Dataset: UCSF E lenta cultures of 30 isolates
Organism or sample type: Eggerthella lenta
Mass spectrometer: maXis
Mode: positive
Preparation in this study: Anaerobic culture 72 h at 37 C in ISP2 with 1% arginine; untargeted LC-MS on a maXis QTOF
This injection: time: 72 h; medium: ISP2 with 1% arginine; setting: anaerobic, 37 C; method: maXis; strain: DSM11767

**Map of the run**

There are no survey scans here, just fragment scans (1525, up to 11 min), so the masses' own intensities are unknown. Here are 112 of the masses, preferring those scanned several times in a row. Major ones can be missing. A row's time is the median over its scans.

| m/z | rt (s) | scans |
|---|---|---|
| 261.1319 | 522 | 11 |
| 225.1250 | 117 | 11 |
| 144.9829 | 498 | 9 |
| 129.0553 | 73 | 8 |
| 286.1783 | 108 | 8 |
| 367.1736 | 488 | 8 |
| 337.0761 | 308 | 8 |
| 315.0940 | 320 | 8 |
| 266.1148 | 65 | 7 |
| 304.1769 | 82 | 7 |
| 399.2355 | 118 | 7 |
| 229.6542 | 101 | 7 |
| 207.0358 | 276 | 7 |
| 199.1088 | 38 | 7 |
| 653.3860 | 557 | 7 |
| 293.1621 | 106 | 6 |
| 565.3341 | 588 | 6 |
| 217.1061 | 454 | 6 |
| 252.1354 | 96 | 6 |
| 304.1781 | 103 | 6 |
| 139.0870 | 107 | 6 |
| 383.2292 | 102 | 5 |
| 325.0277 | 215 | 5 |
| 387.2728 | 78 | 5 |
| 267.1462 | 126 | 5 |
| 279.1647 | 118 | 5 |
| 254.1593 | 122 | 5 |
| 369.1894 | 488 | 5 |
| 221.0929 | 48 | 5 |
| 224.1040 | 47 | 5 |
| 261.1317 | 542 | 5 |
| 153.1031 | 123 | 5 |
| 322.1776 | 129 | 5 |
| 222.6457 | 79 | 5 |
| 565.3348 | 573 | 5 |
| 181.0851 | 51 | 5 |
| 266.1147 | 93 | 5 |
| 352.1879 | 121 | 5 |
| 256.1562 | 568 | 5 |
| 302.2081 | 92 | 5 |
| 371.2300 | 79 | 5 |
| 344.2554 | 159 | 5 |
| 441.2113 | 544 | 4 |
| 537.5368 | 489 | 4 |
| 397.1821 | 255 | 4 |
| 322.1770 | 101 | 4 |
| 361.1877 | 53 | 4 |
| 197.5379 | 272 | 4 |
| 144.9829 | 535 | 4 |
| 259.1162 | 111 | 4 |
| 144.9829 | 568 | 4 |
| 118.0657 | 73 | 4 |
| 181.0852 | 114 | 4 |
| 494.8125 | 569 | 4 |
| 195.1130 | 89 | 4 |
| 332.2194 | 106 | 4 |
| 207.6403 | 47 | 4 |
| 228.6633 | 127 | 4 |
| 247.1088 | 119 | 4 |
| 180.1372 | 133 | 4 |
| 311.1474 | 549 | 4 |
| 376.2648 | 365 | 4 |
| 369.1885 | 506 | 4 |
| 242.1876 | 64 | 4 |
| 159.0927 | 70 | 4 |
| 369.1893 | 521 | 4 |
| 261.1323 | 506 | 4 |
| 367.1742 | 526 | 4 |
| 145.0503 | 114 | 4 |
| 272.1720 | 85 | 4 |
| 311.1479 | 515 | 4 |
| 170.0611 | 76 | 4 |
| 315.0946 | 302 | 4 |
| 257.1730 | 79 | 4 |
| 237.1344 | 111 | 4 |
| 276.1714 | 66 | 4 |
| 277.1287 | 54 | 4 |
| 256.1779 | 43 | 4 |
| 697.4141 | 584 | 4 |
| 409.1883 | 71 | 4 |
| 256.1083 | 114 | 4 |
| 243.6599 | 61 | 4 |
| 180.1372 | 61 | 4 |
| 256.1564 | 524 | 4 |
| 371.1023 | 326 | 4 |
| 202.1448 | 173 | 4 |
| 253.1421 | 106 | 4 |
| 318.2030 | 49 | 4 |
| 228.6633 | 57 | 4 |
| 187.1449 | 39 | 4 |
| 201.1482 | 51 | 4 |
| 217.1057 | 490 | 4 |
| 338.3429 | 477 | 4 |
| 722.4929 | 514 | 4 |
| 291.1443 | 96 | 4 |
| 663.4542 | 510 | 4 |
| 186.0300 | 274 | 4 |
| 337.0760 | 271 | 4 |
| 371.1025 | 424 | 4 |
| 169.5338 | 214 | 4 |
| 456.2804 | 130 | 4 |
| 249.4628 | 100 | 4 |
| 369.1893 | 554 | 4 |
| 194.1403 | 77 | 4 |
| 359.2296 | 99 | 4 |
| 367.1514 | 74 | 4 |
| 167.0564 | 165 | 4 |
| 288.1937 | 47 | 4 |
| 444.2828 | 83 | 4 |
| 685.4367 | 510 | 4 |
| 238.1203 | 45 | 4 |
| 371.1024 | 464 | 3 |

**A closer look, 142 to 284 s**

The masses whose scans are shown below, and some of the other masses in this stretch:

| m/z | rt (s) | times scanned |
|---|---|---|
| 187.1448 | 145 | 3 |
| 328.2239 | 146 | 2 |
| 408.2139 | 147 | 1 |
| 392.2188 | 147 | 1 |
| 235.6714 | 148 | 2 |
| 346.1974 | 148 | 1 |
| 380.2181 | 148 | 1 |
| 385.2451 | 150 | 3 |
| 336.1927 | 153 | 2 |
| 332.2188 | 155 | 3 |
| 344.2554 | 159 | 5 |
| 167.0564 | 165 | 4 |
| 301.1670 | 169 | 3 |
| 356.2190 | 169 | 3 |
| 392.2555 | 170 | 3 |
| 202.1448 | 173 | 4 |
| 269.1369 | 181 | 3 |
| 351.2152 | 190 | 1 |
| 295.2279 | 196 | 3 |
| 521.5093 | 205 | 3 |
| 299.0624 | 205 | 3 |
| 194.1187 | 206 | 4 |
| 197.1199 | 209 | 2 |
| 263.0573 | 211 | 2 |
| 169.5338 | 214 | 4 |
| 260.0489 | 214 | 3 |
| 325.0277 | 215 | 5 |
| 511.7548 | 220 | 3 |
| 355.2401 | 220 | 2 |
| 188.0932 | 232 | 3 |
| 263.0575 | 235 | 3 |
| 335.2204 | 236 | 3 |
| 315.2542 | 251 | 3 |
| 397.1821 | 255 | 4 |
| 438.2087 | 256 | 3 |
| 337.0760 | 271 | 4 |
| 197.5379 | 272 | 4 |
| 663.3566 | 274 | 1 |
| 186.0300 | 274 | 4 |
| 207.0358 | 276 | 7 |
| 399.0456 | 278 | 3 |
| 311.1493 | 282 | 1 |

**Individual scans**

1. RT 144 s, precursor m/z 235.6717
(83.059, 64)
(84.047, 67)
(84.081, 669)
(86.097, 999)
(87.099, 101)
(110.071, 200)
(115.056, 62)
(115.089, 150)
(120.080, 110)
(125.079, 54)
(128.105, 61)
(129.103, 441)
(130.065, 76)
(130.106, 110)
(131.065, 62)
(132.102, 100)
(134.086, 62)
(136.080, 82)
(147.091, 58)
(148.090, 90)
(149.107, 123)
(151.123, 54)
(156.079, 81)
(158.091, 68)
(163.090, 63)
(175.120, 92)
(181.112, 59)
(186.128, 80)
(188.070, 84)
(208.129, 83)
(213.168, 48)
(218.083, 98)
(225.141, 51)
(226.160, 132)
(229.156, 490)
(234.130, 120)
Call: No confident match or formula.

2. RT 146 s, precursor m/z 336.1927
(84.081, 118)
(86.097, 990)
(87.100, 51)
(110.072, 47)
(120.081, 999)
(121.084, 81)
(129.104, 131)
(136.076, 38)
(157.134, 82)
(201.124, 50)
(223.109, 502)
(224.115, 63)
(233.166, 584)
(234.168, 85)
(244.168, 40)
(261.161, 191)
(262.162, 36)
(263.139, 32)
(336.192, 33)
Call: [M+H]+ of C17H25N3O4; a weak lead is Leu-Phe-Gly, CC(C)CC(N)C(=O)NC(Cc1ccccc1)C(=O)NCC(=O)O or something close to it. Confidence 0.52.
Peaks:
- 84.081 = C5H10N+
- 86.097 = C5H12N+
- 110.072 = C5H8N3+
- 120.081 = C8H10N+
- 157.134 = C8H17N2O+
- 201.124 = C9H17N2O3+
- 223.109 = C11H15N2O3+
- 233.166 = C14H21N2O+
- 261.161 = C15H21N2O2+ loss of C2H5NO2
- 336.192 = precursor
Chance of each structure for C17H25N3O4 [M+H]+:
- Leu-Phe-Gly, CC(C)CC(N)C(=O)NC(Cc1ccccc1)C(=O)NCC(=O)O, p=38%
- Ile-Phe-Gly, CCC(C)C(N)C(=O)NC(Cc1ccccc1)C(=O)NCC(=O)O, p=7%
- other, p=55%

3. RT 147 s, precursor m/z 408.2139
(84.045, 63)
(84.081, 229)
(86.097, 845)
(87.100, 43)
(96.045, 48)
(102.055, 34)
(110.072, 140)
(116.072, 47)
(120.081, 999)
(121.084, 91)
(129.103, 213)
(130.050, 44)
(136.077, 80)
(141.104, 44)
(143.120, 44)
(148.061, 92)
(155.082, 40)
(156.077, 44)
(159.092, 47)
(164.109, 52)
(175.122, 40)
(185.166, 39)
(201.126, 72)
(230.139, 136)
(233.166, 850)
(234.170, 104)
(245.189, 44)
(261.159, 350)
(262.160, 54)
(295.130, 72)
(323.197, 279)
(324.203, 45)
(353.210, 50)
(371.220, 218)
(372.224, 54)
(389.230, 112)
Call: Ion C20H30N3O6+, likely [M+H]+ of C20H29N3O6; structure open. Confidence 0.94.
Peaks:
- 84.045 = C4H6NO+
- 84.081 = C5H10N+
- 86.097 = C5H12N+
- 96.045 = C5H6NO+
- 110.072 = C5H8N3+
- 116.072 = C5H10NO2+
- 120.081 = C8H10N+
- 129.103 = C6H13N2O+
- 130.050 = C5H8NO3+
- 136.077 = C8H10NO+
- 141.104 = C7H13N2O+
- 148.061 = C5H10NO4+
- 156.077 = C6H10N3O2+
- 159.092 = C10H11N2+
- 164.109 = C10H14NO+
- 230.139 = C11H20NO4+
- 233.166 = C14H21N2O+
- 295.130 = C14H19N2O5+
- 323.197 = C17H27N2O4+ loss of C3H3NO2
- 353.210 = C18H29N2O5+ loss of C2HNO
Chance of each structure for C20H29N3O6 [M+H]+:
- Leu-Phe-Glu, CC(C)CC(N)C(=O)NC(Cc1ccccc1)C(=O)NC(CCC(=O)O)C(=O)O, p=28%
- Ile-Phe-Glu, CCC(C)C(N)C(=O)NC(Cc1ccccc1)C(=O)NC(CCC(=O)O)C(=O)O, p=17%
- other, p=55%

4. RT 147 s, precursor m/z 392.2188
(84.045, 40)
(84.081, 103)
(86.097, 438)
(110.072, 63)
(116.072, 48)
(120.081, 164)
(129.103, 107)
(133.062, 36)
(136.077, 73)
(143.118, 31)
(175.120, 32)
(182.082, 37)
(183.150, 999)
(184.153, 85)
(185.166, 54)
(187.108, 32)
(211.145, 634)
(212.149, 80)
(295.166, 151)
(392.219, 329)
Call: [M+H]+ of C20H29N3O5; a weak lead is Pro-Leu-Tyr, CC(C)CC(NC(=O)C1CCCN1)C(=O)NC(Cc1ccc(O)cc1)C(=O)O or something close to it. Confidence 0.51.
Peaks:
- 84.081 = C5H10N+
- 86.097 = C5H12N+
- 110.072 = C5H8N3+
- 120.081 = C8H10N+
- 129.103 = C6H13N2O+
- 136.077 = C8H10NO+
- 183.150 = C10H19N2O+
- 185.166 = C10H21N2O+
- 211.145 = C11H19N2O2+
- 295.166 = C15H23N2O4+ loss of C5H7NO
- 392.219 = precursor
Chance of each structure for C20H29N3O5 [M+H]+:
- Pro-Leu-Tyr, CC(C)CC(NC(=O)C1CCCN1)C(=O)NC(Cc1ccc(O)cc1)C(=O)O, p=13%
- Pro-Ile-Tyr, CCC(C)C(NC(=O)C1CCCN1)C(=O)NC(Cc1ccc(O)cc1)C(=O)O, p=7%
- other, p=80%

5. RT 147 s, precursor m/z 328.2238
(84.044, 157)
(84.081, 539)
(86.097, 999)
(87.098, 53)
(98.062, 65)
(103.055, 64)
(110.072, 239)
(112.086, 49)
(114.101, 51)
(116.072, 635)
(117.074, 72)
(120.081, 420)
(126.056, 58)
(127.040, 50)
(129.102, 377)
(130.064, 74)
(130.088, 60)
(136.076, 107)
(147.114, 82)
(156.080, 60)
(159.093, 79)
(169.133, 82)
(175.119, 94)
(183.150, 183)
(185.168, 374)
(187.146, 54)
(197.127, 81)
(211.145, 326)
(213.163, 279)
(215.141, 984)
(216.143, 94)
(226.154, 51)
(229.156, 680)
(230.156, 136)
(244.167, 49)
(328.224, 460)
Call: Ion C16H30N3O4+, likely [M+H]+ of C16H29N3O4; structure open. A better scan would help confirm this. Confidence 0.93.
Peaks:
- 84.044 = C4H6NO+
- 84.081 = C5H10N+
- 86.097 = C5H12N+
- 103.055 = C8H7+
- 110.072 = C5H8N3+
- 116.072 = C5H10NO2+
- 120.081 = C8H10N+
- 126.056 = C6H8NO2+
- 127.040 = C6H7O3+
- 129.102 = C6H13N2O+
- 136.076 = C8H10NO+
- 147.114 = C6H15N2O2+
- 159.093 = C10H11N2+
- 169.133 = C9H17N2O+
- 183.150 = C10H19N2O+
- 211.145 = C11H19N2O2+
- 215.141 = C10H19N2O3+
- 229.156 = C11H21N2O3+ loss of C5H9NO
- 230.156 = C15H20NO+
- 244.167 = C11H22N3O3+ loss of C5H8O
- 328.224 = precursor
Chance of each structure for C16H29N3O4 [M+H]+:
- Val-Leu-Pro, CC(C)CC(NC(=O)C(N)C(C)C)C(=O)N1CCCC1C(=O)O, p=4%
- Leu-Val-Pro, CC(C)CC(N)C(=O)NC(C(=O)N1CCCC1C(=O)O)C(C)C, p=4%
- Val-Ile-Pro, CCC(C)C(NC(=O)C(N)C(C)C)C(=O)N1CCCC1C(=O)O, p=3%
- Ile-Val-Pro, CCC(C)C(N)C(=O)NC(C(=O)N1CCCC1C(=O)O)C(C)C, p=3%
- other, p=86%

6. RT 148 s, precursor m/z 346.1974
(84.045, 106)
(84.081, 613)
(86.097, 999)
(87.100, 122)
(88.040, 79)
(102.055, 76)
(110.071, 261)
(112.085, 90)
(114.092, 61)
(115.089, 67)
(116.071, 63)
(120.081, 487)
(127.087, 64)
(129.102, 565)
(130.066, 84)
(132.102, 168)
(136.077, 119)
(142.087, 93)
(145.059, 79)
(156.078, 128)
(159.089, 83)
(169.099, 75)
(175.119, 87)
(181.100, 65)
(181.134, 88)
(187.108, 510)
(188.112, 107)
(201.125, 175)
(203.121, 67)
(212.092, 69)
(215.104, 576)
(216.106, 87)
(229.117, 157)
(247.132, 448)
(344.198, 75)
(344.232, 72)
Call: Ion C15H28N3O6+, likely [M+H]+ of C15H27N3O6; structure open. A better scan would help confirm this. Confidence 0.93.
Peaks:
- 84.045 = C4H6NO+
- 84.081 = C5H10N+
- 86.097 = C5H12N+
- 88.040 = C3H6NO2+
- 102.055 = C4H8NO2+
- 114.092 = C6H12NO+
- 116.071 = C5H10NO2+
- 120.081 = C8H10N+
- 127.087 = C6H11N2O+
- 129.102 = C6H13N2O+
- 130.066 = C9H8N+
- 132.102 = C6H14NO2+
- 136.077 = C8H10NO+
- 142.087 = C7H12NO2+
- 156.078 = C6H10N3O2+
- 181.134 = C10H17N2O+
- 187.108 = C8H15N2O3+
- 201.125 = C9H17N2O3+
- 212.092 = C10H14NO4+
- 215.104 = C9H15N2O4+
- 247.132 = C13H17N3O2+•

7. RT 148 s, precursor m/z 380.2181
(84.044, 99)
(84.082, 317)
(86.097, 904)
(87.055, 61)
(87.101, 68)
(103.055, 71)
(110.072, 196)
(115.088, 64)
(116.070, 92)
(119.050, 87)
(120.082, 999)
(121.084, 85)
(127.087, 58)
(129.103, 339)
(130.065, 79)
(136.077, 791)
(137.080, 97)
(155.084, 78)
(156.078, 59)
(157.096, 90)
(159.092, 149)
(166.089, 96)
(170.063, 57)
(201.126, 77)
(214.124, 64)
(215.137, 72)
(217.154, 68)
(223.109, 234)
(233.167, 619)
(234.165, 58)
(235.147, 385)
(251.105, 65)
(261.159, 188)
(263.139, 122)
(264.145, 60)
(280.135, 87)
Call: [M+H]+ of C19H29N3O5; a weak lead is Leu-Phe-Thr, CC(C)CC(N)C(=O)NC(Cc1ccccc1)C(=O)NC(C(=O)O)C(C)O or something close to it. Confidence 0.52.
Peaks:
- 84.044 = C4H6NO+
- 84.082 = C5H10N+
- 86.097 = C5H12N+
- 103.055 = C8H7+
- 110.072 = C5H8N3+
- 115.088 = C5H11N2O+
- 119.050 = C8H7O+
- 120.082 = C8H10N+
- 127.087 = C6H11N2O+
- 129.103 = C6H13N2O+
- 136.077 = C8H10NO+
- 156.078 = C6H10N3O2+
- 159.092 = C10H11N2+
- 214.124 = C14H16NO+
- 217.154 = C10H21N2O3+
- 223.109 = C11H15N2O3+
- 233.167 = C14H21N2O+
- 263.139 = C14H19N2O3+
- 280.135 = C18H18NO2+
Chance of each structure for C19H29N3O5 [M+H]+:
- Leu-Phe-Thr, CC(C)CC(N)C(=O)NC(Cc1ccccc1)C(=O)NC(C(=O)O)C(C)O, p=10%
- other, p=90%

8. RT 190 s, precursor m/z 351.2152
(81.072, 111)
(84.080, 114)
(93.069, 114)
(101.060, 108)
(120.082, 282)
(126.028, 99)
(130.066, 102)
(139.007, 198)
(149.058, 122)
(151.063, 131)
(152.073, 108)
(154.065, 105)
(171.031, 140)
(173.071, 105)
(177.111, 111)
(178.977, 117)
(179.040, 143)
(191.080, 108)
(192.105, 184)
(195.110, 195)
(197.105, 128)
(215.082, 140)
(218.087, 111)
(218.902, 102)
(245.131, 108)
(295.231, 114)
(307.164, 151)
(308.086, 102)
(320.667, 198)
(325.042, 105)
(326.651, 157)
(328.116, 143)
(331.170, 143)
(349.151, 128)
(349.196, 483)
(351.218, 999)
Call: Fragments with one fitting formula: 130.066 C9H8N+, 120.082 C8H10N+, 84.080 C5H10N+. Possible markers: 130.066 (indole methylene), 120.082 (phenylalanine immonium), 84.080 (lysine or pipecolate immonium).

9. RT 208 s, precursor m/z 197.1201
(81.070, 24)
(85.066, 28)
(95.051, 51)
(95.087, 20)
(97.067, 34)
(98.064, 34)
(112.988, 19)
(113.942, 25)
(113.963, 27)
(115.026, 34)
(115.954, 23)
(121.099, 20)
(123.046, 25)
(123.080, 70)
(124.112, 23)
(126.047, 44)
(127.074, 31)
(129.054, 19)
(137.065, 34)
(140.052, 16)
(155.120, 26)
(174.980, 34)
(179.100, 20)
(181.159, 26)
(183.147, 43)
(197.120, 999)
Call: Fragments with one fitting formula: 95.051 C6H7O+, 85.066 C5H9O+.

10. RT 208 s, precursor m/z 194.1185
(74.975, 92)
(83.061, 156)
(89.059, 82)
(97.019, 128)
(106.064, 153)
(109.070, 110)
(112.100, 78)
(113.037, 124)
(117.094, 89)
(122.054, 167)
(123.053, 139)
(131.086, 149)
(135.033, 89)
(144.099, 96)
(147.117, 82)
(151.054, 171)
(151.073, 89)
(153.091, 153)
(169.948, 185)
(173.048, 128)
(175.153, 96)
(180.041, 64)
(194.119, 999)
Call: The ion is C11H16NO2+. A better scan would help confirm this.

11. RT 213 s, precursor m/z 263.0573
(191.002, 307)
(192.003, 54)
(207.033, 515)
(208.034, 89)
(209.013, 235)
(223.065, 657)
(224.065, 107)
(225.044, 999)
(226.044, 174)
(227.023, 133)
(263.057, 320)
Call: Likely siloxane background ion. Confidence 0.95.

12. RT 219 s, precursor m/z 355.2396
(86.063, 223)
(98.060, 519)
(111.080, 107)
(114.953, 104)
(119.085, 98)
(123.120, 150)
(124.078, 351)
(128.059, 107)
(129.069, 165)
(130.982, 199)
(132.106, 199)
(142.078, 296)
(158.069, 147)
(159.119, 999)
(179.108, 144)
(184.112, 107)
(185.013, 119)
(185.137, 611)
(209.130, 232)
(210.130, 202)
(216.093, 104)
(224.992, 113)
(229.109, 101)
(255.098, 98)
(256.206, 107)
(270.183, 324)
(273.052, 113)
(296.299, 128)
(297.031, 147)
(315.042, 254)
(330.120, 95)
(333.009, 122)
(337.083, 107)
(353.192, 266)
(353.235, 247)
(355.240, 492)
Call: Best ion formula, uncertain: C22H31N2O2+. A better scan would help confirm this. Much of the strong signal is not assigned to this ion.

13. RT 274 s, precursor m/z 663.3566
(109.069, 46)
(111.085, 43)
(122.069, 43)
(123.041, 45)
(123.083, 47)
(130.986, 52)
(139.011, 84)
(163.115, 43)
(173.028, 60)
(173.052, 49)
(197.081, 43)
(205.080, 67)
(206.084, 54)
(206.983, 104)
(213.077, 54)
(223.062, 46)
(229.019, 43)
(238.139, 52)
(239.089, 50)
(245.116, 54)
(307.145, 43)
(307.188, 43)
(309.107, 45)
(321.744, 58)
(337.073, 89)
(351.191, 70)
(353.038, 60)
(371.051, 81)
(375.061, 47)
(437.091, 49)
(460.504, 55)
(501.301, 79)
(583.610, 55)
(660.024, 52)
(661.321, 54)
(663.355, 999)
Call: The ion is C30H56NaO14+. This ion alone may not settle the call.

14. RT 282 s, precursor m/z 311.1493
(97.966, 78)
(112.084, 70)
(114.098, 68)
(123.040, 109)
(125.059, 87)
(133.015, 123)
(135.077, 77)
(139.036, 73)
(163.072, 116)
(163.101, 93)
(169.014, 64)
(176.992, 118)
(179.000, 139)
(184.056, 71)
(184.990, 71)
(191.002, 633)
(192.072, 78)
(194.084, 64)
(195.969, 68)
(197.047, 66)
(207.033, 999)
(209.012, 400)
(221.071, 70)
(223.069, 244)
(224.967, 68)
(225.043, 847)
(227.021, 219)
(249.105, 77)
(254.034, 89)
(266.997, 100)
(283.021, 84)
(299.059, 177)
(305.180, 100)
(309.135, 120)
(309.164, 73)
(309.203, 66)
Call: Likely siloxane background ion. A better scan would help confirm this. Confidence 0.88.

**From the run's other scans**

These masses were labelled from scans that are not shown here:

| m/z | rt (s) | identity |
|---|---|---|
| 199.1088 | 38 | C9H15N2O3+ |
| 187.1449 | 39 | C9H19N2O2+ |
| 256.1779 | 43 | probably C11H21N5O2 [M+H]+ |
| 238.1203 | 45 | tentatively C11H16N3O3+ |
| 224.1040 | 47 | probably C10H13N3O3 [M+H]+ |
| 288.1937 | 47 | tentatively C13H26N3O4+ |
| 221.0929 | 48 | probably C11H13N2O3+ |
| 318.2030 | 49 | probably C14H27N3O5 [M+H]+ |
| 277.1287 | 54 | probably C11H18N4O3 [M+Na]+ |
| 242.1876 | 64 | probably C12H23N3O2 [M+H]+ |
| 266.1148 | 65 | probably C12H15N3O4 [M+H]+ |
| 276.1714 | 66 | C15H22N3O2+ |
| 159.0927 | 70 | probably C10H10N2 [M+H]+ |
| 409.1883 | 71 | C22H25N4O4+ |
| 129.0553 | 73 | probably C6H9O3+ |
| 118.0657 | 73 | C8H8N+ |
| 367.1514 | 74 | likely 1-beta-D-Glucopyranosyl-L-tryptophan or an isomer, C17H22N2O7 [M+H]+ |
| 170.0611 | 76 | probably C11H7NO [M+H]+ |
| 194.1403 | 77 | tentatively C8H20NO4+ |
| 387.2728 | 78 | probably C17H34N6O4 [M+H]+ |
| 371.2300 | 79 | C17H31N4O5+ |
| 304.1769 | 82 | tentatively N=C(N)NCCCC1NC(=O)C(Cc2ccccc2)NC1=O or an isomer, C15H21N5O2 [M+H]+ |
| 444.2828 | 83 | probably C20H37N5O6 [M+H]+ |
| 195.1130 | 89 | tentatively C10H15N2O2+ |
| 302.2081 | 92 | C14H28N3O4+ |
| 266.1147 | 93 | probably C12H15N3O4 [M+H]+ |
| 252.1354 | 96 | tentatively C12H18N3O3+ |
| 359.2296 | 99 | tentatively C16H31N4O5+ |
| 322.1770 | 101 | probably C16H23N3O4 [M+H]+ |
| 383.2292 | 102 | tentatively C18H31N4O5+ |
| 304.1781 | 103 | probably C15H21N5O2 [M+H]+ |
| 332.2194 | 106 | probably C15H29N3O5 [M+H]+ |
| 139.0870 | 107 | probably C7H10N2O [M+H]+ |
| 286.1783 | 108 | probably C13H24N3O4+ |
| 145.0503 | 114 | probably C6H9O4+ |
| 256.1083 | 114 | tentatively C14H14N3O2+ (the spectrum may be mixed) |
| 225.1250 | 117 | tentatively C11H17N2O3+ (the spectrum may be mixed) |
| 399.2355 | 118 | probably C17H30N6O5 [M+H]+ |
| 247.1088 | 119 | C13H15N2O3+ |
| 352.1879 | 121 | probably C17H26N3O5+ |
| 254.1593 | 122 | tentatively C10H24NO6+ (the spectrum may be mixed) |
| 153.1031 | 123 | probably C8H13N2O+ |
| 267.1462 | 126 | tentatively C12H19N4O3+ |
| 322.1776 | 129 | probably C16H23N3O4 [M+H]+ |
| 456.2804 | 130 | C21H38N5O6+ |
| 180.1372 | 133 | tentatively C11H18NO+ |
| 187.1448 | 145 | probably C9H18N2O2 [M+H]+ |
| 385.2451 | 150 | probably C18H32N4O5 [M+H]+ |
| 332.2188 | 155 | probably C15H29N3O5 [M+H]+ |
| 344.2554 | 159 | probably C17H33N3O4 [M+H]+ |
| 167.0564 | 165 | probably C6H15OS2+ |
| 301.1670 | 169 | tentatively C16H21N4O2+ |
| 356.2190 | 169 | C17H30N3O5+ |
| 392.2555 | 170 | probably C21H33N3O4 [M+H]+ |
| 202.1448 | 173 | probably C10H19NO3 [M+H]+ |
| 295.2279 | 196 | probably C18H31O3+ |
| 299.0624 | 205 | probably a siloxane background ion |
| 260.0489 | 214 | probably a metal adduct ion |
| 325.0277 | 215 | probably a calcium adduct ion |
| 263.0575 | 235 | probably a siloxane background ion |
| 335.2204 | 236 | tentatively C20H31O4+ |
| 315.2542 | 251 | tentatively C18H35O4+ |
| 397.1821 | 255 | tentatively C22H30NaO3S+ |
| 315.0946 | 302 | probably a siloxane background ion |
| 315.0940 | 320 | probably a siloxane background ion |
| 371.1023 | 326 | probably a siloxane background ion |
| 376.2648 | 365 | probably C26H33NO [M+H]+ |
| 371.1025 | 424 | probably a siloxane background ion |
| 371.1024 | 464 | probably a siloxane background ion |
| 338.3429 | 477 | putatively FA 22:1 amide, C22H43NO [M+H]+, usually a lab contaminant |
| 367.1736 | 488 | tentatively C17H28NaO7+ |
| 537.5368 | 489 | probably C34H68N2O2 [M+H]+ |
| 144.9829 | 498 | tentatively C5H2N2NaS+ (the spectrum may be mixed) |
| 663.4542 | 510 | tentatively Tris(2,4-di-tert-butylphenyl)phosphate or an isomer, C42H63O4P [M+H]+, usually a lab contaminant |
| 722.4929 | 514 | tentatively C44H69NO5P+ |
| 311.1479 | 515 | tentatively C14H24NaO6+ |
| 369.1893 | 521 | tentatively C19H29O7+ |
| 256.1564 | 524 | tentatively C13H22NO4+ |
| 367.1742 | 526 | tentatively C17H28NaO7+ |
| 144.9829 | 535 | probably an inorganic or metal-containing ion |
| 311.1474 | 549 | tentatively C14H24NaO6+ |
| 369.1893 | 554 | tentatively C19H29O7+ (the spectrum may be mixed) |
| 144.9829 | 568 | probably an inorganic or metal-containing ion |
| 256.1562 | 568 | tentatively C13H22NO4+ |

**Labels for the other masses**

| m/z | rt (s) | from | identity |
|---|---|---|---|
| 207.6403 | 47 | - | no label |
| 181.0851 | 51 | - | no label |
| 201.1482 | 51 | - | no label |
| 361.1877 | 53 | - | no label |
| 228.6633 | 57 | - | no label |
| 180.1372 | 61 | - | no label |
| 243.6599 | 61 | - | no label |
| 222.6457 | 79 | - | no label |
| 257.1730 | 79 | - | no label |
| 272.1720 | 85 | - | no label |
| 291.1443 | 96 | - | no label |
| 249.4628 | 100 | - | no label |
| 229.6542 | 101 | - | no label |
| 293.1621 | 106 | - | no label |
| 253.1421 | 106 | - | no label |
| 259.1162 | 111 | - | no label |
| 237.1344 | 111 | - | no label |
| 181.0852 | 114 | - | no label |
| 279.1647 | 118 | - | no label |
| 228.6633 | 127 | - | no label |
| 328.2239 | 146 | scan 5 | probably C16H29N3O4 [M+H]+ |
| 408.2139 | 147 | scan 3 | probably C20H29N3O6 [M+H]+ |
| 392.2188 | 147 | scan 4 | tentatively Pro-Leu-Tyr or an isomer, C20H29N3O5 [M+H]+ |
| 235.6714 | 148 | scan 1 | no label |
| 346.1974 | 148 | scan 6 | probably C15H27N3O6 [M+H]+ |
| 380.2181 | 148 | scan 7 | tentatively Leu-Phe-Thr or an isomer, C19H29N3O5 [M+H]+ |
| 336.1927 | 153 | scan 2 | tentatively Leu-Phe-Gly or an isomer, C17H25N3O4 [M+H]+ |
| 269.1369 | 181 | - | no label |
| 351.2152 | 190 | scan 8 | no label |
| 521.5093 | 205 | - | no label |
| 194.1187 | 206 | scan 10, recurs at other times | probably C11H16NO2+ (perhaps background, or a peak's tail) |
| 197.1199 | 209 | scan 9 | no label |
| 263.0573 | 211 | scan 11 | probably a siloxane background ion |
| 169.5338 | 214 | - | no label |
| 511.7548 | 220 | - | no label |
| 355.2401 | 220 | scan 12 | tentatively C22H31N2O2+ (the spectrum may be mixed) |
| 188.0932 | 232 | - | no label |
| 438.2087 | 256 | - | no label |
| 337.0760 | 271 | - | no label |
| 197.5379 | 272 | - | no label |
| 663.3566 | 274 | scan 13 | probably C30H56NaO14+ |
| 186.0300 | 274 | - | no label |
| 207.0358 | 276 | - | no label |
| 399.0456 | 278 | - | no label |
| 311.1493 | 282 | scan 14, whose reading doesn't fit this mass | no label |
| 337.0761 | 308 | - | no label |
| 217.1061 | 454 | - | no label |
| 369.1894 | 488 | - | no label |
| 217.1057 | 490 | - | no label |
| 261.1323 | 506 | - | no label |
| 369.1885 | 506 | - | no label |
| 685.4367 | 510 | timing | probably [M+Na]+ of the molecule that gives 663.4542 (tentatively Tris(2,4-di-tert-butylphenyl)phosphate or an isomer), usually a lab contaminant |
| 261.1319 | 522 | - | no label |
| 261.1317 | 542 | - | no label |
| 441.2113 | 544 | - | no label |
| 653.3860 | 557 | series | likely a PEG-type polymer or detergent, in a series with steps of C2H4O |
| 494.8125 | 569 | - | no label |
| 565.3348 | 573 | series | likely a PEG-type polymer or detergent, in a series with steps of C2H4O |
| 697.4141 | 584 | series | likely a PEG-type polymer or detergent, in a series with steps of C2H4O |
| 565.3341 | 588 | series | likely a PEG-type polymer or detergent, in a series with steps of C2H4O |

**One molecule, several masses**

- At 510 s, 2 masses probably come from one molecule, tentatively Tris(2,4-di-tert-butylphenyl)phosphate or an isomer (C42H63O4P), usually a lab contaminant: 663.4542 [M+H]+ and 685.4367 [M+Na]+.